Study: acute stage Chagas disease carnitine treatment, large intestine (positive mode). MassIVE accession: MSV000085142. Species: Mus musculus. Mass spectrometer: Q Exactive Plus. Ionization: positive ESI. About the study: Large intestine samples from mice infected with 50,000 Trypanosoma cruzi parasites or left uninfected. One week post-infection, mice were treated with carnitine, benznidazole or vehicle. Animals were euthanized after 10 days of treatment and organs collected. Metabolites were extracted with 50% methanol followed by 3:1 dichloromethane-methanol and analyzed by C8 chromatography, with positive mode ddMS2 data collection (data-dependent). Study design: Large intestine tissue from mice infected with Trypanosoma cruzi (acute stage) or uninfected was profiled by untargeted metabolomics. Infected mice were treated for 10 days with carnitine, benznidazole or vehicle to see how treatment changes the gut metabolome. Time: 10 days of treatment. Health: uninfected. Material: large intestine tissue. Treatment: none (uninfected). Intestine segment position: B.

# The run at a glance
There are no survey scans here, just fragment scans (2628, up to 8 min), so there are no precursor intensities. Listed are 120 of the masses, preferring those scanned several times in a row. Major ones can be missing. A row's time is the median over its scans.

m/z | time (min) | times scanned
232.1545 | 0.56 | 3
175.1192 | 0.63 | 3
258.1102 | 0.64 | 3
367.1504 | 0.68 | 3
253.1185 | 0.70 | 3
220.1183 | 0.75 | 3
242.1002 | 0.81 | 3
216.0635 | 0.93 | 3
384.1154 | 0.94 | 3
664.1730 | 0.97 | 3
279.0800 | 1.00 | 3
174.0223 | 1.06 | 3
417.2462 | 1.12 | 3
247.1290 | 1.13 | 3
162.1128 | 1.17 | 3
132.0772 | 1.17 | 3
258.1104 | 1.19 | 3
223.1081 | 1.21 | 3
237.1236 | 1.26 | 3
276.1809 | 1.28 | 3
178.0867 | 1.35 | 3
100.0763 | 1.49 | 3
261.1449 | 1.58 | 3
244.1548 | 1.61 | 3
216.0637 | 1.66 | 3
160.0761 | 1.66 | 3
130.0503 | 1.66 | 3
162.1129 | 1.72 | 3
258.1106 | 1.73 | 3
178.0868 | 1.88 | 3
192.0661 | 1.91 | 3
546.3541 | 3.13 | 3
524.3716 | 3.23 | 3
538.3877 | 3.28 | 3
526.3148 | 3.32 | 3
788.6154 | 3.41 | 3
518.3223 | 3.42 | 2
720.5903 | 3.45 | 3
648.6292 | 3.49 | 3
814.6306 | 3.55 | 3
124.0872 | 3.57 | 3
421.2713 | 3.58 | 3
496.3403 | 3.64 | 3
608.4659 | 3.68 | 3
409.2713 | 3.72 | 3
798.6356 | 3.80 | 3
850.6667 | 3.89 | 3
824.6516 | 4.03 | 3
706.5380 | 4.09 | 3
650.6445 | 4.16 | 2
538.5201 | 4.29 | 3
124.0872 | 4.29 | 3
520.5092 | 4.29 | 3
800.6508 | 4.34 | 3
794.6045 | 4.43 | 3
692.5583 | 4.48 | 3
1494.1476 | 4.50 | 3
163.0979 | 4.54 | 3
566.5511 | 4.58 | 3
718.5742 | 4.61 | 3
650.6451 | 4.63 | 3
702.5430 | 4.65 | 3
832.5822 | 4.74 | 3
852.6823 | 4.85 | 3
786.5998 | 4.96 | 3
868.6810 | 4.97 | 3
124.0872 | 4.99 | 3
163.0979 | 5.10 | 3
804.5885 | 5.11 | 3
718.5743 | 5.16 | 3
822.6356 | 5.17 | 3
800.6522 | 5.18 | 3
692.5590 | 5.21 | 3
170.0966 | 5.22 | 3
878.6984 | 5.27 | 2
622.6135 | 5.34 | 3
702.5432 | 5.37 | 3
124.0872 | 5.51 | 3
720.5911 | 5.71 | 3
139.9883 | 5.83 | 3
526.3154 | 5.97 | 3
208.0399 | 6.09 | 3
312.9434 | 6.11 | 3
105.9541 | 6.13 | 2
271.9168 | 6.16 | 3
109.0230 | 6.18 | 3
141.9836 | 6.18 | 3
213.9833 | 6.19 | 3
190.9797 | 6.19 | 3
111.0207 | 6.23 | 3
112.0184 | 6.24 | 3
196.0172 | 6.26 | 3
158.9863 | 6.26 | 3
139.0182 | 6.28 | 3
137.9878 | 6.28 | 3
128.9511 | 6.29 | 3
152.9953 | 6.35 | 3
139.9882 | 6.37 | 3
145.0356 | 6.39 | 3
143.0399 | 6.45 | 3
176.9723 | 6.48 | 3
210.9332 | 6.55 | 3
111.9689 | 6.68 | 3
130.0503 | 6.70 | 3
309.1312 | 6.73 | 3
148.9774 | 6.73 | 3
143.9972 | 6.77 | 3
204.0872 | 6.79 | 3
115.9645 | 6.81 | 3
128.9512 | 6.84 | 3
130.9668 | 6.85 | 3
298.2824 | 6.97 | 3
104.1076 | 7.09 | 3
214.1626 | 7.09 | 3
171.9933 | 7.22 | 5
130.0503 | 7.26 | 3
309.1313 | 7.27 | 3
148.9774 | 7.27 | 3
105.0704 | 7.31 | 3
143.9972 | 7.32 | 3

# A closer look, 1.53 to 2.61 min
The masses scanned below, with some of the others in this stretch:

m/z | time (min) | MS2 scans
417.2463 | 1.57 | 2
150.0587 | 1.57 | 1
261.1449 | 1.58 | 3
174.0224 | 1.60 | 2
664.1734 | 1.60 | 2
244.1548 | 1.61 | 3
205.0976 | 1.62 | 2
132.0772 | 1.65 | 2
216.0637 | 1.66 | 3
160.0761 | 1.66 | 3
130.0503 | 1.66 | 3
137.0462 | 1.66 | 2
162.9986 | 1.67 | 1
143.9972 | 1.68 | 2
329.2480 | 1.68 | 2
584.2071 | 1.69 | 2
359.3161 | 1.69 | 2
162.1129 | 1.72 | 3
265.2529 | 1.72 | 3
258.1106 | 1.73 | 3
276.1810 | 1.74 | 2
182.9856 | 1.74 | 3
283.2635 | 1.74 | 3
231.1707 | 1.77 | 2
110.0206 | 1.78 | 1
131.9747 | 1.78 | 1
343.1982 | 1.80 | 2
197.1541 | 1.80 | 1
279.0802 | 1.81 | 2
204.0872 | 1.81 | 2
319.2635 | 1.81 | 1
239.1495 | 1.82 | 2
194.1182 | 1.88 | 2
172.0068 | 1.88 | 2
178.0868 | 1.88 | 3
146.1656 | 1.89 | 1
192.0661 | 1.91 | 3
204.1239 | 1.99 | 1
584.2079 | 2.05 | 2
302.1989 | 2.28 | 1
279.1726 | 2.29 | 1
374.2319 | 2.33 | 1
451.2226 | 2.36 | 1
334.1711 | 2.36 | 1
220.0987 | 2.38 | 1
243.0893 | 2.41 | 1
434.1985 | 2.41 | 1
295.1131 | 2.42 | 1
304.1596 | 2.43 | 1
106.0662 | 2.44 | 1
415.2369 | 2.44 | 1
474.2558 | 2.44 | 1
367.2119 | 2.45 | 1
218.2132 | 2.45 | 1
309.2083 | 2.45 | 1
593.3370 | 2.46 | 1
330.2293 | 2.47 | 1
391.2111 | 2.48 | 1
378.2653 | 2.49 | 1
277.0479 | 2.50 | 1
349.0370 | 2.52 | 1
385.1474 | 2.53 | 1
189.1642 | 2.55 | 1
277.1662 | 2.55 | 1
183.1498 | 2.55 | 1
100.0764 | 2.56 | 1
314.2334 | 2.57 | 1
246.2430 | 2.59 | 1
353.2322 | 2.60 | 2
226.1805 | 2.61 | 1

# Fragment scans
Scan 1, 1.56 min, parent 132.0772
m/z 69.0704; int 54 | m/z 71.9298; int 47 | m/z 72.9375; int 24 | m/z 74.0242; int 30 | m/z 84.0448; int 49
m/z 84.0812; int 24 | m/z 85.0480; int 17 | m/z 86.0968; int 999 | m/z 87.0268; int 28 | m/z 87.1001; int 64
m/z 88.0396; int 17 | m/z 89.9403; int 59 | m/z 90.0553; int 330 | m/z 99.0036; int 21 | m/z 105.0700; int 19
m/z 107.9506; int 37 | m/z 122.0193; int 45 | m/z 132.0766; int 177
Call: Composition C4H10N3O2+; not identified further. Some main peaks are unassigned, so the spectrum may be mixed.

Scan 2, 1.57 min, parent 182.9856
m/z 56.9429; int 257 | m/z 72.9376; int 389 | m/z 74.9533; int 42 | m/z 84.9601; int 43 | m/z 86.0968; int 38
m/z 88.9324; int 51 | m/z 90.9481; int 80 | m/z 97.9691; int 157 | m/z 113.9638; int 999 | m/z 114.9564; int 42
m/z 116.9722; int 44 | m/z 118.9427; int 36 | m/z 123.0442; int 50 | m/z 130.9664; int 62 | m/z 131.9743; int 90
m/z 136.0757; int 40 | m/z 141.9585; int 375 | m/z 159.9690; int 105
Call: Likely inorganic or metal-containing ion.

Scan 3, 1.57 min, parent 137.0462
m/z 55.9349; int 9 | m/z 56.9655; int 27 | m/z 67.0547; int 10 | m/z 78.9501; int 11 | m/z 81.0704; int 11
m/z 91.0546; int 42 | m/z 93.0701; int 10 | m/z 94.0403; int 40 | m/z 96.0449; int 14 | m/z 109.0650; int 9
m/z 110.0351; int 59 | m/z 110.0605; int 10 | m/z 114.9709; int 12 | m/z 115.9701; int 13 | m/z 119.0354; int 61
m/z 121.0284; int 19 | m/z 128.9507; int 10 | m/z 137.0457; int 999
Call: Likely formula C5H4N4O ([M+H]+, ion C5H5N4O+).

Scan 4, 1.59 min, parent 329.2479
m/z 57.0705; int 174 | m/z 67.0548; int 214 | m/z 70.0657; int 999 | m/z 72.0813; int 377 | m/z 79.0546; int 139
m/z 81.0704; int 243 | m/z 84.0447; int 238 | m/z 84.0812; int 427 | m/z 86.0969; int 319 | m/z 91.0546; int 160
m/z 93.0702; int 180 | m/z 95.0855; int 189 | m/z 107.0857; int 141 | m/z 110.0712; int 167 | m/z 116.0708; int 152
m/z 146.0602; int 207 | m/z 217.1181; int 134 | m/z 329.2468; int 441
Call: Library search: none. No confident formula. Low-mass fragments fit 116.0708 C5H10NO2+, 110.0712 C5H8N3+, 107.0857 C8H11+, 95.0855 C7H11+, 93.0702 C7H9+, 91.0546 C7H7+, 86.0969 C5H12N+, 84.0812 C5H10N+, 84.0447 C4H6NO+, 81.0704 C6H9+, 79.0546 C6H7+, 72.0813 C4H10N+, 70.0657 C4H8N+, 67.0548 C5H7+, 57.0705 C4H9+. Commonly read as 110.0712 (histidine immonium), 91.0546 (benzyl or tropylium), 86.0969 (leucine or isoleucine immonium), though other structures fit.

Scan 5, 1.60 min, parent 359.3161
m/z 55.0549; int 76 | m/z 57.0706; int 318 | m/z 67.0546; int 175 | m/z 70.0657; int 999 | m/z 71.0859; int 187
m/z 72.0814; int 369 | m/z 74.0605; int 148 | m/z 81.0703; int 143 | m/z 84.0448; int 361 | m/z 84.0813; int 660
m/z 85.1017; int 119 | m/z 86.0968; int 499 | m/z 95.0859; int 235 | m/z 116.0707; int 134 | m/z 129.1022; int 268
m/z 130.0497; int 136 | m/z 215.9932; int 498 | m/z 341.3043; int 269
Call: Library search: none. No confident formula. Low-mass fragments fit 130.0497 C5H8NO3+, 116.0707 C5H10NO2+, 95.0859 C7H11+, 86.0968 C5H12N+, 85.1017 C6H13+, 84.0813 C5H10N+, 84.0448 C4H6NO+, 81.0703 C6H9+, 74.0605 C3H8NO+, 72.0814 C4H10N+, 71.0859 C5H11+, 70.0657 C4H8N+, 67.0546 C5H7+, 57.0706 C4H9+, 55.0549 C4H7+. Commonly read as 86.0968 (leucine or isoleucine immonium), 84.0813 (lysine or pipecolate immonium), 84.0448 (glutamate or glutamine fragment), though other structures fit.

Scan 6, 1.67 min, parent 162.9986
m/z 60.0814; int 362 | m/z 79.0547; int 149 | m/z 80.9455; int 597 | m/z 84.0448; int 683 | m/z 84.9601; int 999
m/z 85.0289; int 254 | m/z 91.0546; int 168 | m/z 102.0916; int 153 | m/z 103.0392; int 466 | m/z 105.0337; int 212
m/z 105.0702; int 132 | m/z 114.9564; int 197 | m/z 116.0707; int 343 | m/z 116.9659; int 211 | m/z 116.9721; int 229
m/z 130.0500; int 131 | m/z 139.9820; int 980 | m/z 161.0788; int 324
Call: Likely inorganic or metal-containing ion. This scan alone may not settle the call.

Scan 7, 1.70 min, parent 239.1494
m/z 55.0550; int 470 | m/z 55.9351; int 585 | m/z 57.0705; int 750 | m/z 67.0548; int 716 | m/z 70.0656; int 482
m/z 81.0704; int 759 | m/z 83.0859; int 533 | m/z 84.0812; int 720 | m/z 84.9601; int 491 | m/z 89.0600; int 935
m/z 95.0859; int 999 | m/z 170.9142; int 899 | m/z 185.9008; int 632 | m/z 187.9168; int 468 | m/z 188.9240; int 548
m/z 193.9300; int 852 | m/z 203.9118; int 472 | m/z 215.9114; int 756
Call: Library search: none. No confident formula. Low-mass fragments fit 89.0600 C4H9O2+, 84.0812 C5H10N+, 70.0656 C4H8N+, 57.0705 C4H9+. Commonly read as 89.0600 (polyethylene glycol unit), 84.0812 (lysine or pipecolate immonium), 70.0656 (proline immonium), though other structures fit.

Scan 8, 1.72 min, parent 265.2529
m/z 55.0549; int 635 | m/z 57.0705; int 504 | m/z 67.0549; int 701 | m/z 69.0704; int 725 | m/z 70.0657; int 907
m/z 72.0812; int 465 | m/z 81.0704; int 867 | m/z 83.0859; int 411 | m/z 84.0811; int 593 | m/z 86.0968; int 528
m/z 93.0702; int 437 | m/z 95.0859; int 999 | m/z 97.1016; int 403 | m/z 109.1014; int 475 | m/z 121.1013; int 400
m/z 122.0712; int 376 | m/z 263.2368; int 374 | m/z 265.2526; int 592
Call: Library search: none. No confident formula. Low-mass fragments fit 121.1013 C9H13+, 109.1014 C8H13+, 97.1016 C7H13+, 95.0859 C7H11+, 93.0702 C7H9+, 83.0859 C6H11+, 81.0704 C6H9+, 69.0704 C5H9+, 67.0549 C5H7+, 57.0705 C4H9+, 55.0549 C4H7+.

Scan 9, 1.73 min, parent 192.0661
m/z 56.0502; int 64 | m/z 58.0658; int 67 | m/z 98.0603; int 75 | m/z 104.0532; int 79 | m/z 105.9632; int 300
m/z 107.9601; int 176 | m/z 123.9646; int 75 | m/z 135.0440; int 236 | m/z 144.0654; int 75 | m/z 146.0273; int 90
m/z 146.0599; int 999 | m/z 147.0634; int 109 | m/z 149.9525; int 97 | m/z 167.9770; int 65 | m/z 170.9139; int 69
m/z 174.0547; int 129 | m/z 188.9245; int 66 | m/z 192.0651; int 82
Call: [M+H]+ of C10H9NO3; best candidate, uncertain: 5-hydroxyindole-3-acetic acid, O=C(O)Cc1c[nH]c2ccc(O)cc12.
Assigned peaks: m/z 56.0502 C3H6N+; m/z 135.0440 C8H7O2+ (loss of C2H3NO); m/z 146.0599 C9H8NO+ (loss of CH2O2); m/z 174.0547 C10H8NO2+ (loss of H2O); m/z 192.0651 C10H10NO3+ (precursor)
Ranked candidates for C10H9NO3 [M+H]+: 5-hydroxyindole-3-acetic acid, O=C(O)Cc1c[nH]c2ccc(O)cc12, p=0.51; other, p=0.49

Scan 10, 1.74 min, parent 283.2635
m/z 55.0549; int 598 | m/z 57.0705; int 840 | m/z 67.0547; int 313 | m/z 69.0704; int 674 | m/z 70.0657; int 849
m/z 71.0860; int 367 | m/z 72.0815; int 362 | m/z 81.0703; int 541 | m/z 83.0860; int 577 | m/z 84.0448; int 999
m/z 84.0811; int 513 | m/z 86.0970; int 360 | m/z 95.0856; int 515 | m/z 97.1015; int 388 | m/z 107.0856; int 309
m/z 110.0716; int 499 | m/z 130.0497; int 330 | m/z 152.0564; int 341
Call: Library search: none. No confident formula. Low-mass fragments fit 97.1015 C7H13+, 95.0856 C7H11+, 83.0860 C6H11+, 81.0703 C6H9+, 72.0815 C4H10N+, 71.0860 C5H11+, 70.0657 C4H8N+, 69.0704 C5H9+, 67.0547 C5H7+, 57.0705 C4H9+, 55.0549 C4H7+. Commonly read as 70.0657 (proline immonium), though other structures fit.

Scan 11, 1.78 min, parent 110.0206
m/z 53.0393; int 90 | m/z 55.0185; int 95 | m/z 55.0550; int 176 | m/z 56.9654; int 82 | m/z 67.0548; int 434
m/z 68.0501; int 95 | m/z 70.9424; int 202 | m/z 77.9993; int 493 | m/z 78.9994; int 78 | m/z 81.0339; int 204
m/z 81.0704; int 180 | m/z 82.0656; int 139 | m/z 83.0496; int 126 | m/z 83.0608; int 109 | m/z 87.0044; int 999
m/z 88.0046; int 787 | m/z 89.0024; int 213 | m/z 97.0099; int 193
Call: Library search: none. No confident formula. Low-mass fragments fit 55.0185 C3H3O+.

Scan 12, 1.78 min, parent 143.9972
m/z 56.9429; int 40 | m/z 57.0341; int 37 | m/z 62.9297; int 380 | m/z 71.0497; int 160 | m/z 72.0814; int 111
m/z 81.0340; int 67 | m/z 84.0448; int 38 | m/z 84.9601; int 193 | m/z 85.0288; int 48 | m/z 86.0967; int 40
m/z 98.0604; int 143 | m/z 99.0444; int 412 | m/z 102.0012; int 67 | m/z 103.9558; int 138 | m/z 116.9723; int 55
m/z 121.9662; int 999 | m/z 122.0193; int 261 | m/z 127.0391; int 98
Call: Likely inorganic or metal-containing ion. This scan alone may not settle the call.

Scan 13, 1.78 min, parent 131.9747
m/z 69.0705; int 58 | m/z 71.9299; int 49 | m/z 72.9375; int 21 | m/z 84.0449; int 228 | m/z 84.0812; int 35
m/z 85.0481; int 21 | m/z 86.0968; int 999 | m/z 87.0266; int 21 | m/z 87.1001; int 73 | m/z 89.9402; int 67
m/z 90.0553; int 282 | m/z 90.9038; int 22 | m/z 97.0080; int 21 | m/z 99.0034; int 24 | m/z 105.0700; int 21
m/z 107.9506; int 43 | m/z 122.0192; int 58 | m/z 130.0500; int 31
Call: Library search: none. No confident formula.

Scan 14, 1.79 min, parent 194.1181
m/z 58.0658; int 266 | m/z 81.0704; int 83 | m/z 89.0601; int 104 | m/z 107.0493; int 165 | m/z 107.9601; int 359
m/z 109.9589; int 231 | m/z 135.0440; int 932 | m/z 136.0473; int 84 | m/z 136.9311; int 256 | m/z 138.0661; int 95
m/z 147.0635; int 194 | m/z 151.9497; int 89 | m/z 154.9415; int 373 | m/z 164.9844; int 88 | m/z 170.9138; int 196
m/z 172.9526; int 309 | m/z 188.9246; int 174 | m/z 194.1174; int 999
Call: Likely formula C11H15NO2 ([M+H]+, ion C11H16NO2+).

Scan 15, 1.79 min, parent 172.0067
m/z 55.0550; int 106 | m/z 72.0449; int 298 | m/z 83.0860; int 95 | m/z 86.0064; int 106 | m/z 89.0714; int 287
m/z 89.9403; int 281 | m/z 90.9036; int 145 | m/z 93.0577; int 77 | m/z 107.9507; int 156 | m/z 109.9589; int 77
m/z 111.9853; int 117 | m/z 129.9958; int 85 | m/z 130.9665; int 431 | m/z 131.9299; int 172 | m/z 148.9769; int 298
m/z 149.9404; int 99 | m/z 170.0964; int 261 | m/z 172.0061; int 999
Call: Tentative composition C6H6NO3S+. The call may need more than this one scan.

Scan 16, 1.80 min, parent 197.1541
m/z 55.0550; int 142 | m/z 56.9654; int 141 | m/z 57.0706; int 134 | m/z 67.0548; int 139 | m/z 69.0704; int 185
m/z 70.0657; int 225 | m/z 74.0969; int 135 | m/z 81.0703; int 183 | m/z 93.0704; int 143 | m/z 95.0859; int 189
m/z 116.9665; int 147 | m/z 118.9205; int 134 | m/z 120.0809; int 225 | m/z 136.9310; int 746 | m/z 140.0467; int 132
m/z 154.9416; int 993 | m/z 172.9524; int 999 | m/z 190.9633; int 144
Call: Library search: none. No confident formula. Low-mass fragments fit 95.0859 C7H11+, 93.0704 C7H9+, 81.0703 C6H9+, 74.0969 C4H12N+, 69.0704 C5H9+, 67.0548 C5H7+, 57.0706 C4H9+, 55.0550 C4H7+.

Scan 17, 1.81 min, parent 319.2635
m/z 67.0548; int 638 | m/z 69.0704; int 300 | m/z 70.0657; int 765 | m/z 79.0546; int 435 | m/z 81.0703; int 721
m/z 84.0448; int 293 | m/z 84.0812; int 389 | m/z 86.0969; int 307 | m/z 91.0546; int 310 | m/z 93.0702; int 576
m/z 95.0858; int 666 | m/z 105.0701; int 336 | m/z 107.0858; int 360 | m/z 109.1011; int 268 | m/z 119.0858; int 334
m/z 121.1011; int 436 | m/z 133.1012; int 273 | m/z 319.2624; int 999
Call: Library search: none. No confident formula. Low-mass fragments fit 133.1012 C10H13+, 121.1011 C9H13+, 119.0858 C9H11+, 109.1011 C8H13+, 107.0858 C8H11+, 105.0701 C8H9+, 95.0858 C7H11+, 93.0702 C7H9+, 91.0546 C7H7+, 86.0969 C5H12N+, 84.0812 C5H10N+, 84.0448 C4H6NO+, 81.0703 C6H9+, 79.0546 C6H7+, 70.0657 C4H8N+, 69.0704 C5H9+, 67.0548 C5H7+. Commonly read as 91.0546 (benzyl or tropylium), 86.0969 (leucine or isoleucine immonium), 84.0812 (lysine or pipecolate immonium), though other structures fit.

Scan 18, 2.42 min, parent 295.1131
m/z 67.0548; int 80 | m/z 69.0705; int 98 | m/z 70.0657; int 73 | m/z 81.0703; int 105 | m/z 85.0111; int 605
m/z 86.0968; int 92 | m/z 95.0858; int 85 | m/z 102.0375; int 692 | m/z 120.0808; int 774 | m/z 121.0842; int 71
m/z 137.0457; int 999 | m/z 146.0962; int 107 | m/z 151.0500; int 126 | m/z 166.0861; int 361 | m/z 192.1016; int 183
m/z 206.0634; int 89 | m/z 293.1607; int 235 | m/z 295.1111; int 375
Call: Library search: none. Ranked ion formulas (unconfirmed): C11H23N2O3S2+, score 0.42. Low-mass fragments fit 120.0808 C8H10N+, 95.0858 C7H11+, 86.0968 C5H12N+, 81.0703 C6H9+, 70.0657 C4H8N+, 69.0705 C5H9+, 67.0548 C5H7+. Commonly read as 120.0808 (phenylalanine immonium), though other structures fit.

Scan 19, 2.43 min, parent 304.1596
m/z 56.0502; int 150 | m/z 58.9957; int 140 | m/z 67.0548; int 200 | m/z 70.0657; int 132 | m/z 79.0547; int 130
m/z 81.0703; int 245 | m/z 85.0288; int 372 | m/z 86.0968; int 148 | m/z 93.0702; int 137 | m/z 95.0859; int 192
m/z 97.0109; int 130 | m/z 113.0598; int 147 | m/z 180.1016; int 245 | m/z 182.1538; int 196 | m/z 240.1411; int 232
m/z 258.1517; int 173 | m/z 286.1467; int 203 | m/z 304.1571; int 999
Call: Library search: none. No confident formula. Low-mass fragments fit 95.0859 C7H11+, 93.0702 C7H9+, 86.0968 C5H12N+, 85.0288 C4H5O2+, 81.0703 C6H9+, 79.0547 C6H7+, 70.0657 C4H8N+, 67.0548 C5H7+, 56.0502 C3H6N+. Commonly read as 86.0968 (leucine or isoleucine immonium), 70.0657 (proline immonium), though other structures fit.

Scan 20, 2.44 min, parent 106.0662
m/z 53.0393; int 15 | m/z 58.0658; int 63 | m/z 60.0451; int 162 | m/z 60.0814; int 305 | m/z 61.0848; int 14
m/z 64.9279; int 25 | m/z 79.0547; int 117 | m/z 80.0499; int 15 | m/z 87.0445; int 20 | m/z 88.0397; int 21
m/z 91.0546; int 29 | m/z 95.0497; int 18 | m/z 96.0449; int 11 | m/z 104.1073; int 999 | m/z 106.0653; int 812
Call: Tentative composition C7H8N+. Some main peaks are unassigned, so the spectrum may be mixed.

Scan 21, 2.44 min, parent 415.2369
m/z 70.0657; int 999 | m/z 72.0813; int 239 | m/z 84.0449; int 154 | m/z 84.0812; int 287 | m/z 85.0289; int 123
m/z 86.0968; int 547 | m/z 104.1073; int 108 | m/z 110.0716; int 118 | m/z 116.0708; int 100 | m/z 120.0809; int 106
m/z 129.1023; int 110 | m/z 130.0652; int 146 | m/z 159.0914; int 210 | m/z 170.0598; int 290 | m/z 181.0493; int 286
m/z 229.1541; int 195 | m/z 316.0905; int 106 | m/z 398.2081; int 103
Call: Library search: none. Ranked ion formulas (unconfirmed): C19H35N4O4S+, score 0.59. If right, neutral C19H34N4O4S, [M+H]+. Under C19H35N4O4S+: assigned ions: 229.1541 C11H21N2O3+, 181.0493 C9H9O4+, 159.0914 C10H11N2+, 130.0652 C9H8N+, 129.1023 C6H13N2O+, 120.0809 C8H10N+, 116.0708 C5H10NO2+, 110.0716 C5H8N3+, 104.1073 C5H14NO+, 86.0968 C5H12N+, 85.0289 C4H5O2+, 84.0812 C5H10N+, 84.0449 C4H6NO+, 72.0813 C4H10N+, 70.0657 C4H8N+.

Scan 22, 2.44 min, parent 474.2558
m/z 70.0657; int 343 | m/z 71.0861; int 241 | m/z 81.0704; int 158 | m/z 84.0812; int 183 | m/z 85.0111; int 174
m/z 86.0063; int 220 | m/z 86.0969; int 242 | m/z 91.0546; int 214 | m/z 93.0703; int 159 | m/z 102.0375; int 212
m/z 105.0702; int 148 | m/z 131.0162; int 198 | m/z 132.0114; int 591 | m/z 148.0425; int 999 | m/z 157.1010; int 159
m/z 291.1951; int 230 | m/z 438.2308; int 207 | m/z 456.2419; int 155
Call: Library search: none. Ranked ion formulas (unconfirmed): C20H44NO7S2+, score 0.58. If right, neutral C20H43NO7S2, [M+H]+. Under C20H44NO7S2+: peaks explained: 291.1951 C18H27O3+, 157.1010 C12H13+, 148.0425 C5H10NO2S+, 132.0114 C4H6NO2S+, 131.0162 C5H7O2S+, 105.0702 C8H9+, 102.0375 C4H8NS+, 93.0703 C7H9+, 91.0546 C7H7+, 86.0969 C5H12N+, 86.0063 C3H4NS+, 85.0111 C4H5S+, 84.0812 C5H10N+, 81.0704 C6H9+, 71.0861 C5H11+, 70.0657 C4H8N+.

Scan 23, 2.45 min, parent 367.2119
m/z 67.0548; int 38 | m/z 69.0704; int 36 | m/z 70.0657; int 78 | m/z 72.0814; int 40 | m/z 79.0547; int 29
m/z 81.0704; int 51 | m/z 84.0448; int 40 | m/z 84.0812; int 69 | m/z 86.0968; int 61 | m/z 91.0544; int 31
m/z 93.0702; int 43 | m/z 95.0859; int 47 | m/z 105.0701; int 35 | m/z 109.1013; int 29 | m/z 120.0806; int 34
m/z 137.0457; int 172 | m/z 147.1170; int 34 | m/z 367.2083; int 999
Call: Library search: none. No confident formula. Low-mass fragments fit 147.1170 C11H15+, 120.0806 C8H10N+, 109.1013 C8H13+, 105.0701 C8H9+, 95.0859 C7H11+, 93.0702 C7H9+, 91.0544 C7H7+, 86.0968 C5H12N+, 84.0812 C5H10N+, 84.0448 C4H6NO+, 81.0704 C6H9+, 79.0547 C6H7+, 72.0814 C4H10N+, 70.0657 C4H8N+, 69.0704 C5H9+, 67.0548 C5H7+. Commonly read as 120.0806 (phenylalanine immonium), 91.0544 (benzyl or tropylium), 86.0968 (leucine or isoleucine immonium), though other structures fit.

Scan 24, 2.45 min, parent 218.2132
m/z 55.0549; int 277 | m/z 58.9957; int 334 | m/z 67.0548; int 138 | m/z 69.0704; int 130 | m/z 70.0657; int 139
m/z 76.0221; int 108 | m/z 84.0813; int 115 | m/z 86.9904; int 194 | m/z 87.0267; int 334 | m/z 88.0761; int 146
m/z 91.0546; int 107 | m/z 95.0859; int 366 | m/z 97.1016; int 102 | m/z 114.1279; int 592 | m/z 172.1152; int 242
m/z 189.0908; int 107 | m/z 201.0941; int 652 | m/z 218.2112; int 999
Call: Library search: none. No confident formula. Low-mass fragments fit 114.1279 C7H16N+, 88.0761 C4H10NO+.

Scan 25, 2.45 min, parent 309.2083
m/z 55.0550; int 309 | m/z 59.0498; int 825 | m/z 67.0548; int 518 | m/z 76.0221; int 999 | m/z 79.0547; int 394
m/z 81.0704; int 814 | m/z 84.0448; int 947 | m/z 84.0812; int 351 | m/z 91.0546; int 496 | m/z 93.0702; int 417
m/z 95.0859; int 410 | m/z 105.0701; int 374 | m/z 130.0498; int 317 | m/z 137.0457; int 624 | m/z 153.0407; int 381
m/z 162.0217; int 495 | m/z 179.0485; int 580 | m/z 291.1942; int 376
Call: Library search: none. No confident formula. Low-mass fragments fit 105.0701 C8H9+, 95.0859 C7H11+, 93.0702 C7H9+, 91.0546 C7H7+, 84.0812 C5H10N+, 84.0448 C4H6NO+, 81.0704 C6H9+, 79.0547 C6H7+, 67.0548 C5H7+, 59.0498 C3H7O+, 55.0550 C4H7+. Commonly read as 91.0546 (benzyl or tropylium), 84.0812 (lysine or pipecolate immonium), 84.0448 (glutamate or glutamine fragment), though other structures fit.

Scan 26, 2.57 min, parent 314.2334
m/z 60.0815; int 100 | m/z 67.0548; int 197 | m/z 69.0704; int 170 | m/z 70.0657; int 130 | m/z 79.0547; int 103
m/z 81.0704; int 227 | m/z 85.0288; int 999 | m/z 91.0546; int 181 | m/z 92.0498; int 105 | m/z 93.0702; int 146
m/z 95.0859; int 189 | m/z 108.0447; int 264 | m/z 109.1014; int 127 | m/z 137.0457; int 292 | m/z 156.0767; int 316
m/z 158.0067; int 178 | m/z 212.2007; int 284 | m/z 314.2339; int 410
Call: [M+H]+ of CAR 10:1, C17H31NO4 (rule-based lipid annotation). Double-bond position and branching are not determined.
Assigned peaks: m/z 60.0815 C3H10N+; m/z 67.0548 C5H7+; m/z 69.0704 C5H9+; m/z 70.0657 C4H8N+; m/z 79.0547 C6H7+; m/z 81.0704 C6H9+; m/z 85.0288 C4H5O2+; m/z 91.0546 C7H7+; m/z 92.0498 C6H6N+; m/z 93.0702 C7H9+; m/z 95.0859 C7H11+; m/z 108.0447 C6H6NO+; m/z 109.1014 C8H13+; m/z 212.2007 C13H26NO+; m/z 314.2339 C17H32NO4+ (precursor)

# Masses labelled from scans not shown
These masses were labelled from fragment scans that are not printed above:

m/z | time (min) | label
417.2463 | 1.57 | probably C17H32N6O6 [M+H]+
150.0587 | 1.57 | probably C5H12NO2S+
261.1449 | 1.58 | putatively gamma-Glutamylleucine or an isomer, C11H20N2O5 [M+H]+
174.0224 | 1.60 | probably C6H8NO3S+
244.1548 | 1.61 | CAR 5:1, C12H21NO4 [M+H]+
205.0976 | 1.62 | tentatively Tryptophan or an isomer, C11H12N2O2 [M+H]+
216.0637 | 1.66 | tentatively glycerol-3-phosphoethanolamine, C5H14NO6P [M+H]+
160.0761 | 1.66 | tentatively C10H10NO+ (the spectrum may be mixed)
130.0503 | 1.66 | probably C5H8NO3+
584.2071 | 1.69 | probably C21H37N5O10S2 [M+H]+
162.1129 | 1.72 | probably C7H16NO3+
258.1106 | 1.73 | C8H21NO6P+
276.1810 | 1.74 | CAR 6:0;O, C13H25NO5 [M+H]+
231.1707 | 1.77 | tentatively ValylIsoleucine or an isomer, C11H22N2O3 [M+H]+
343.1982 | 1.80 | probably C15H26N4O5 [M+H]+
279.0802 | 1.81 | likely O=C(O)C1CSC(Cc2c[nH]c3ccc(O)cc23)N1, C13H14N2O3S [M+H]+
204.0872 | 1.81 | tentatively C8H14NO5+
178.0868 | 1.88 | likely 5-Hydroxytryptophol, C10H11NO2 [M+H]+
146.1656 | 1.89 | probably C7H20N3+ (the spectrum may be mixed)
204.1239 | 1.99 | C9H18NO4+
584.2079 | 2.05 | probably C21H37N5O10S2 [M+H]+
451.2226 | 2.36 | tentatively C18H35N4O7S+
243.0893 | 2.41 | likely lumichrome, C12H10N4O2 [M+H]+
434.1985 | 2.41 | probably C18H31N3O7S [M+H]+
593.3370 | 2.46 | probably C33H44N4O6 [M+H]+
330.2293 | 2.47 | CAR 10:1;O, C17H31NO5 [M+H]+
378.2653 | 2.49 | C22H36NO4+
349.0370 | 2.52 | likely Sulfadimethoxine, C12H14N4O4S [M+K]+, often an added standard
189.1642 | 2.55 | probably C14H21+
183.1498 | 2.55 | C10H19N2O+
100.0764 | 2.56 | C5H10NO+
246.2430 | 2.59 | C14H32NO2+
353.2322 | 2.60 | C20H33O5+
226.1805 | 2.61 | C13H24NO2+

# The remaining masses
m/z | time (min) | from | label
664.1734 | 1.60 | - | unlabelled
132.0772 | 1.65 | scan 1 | probably C4H10N3O2+ (the spectrum may be mixed)
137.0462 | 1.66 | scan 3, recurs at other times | probably C5H4N4O [M+H]+ (perhaps background, or a peak's tail)
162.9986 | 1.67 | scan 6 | probably an inorganic or metal-containing ion
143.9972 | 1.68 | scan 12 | probably an inorganic or metal-containing ion
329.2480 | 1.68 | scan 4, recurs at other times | unlabelled (perhaps background, or a peak's tail)
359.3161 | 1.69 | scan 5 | unlabelled
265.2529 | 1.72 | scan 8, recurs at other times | unlabelled (perhaps background, or a peak's tail)
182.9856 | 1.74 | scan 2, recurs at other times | probably an inorganic or metal-containing ion (perhaps background, or a peak's tail)
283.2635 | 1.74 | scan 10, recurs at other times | unlabelled (perhaps background, or a peak's tail)
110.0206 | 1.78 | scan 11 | unlabelled
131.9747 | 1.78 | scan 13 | unlabelled
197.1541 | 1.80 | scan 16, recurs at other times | unlabelled (perhaps background, or a peak's tail)
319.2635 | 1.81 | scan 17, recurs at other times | unlabelled (perhaps background, or a peak's tail)
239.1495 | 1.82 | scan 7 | unlabelled
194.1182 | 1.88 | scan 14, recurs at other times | probably C11H15NO2 [M+H]+ (perhaps background, or a peak's tail)
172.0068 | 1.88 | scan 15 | tentatively C6H6NO3S+
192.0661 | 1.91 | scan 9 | tentatively 5-hydroxyindole-3-acetic acid, C10H9NO3 [M+H]+
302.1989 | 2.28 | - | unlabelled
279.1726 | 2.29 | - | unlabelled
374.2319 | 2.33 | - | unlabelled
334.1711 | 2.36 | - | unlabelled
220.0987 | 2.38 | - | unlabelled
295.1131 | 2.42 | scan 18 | unlabelled
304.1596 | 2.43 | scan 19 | unlabelled
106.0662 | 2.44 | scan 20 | tentatively C7H8N+ (the spectrum may be mixed)
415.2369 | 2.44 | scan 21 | unlabelled
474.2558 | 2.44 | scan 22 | unlabelled
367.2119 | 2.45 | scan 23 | unlabelled
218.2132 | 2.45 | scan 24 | unlabelled
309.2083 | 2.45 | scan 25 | unlabelled
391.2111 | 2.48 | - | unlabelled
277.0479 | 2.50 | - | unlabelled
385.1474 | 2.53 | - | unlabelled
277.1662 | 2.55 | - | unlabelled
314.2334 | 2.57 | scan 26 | CAR 10:1, C17H31NO4 [M+H]+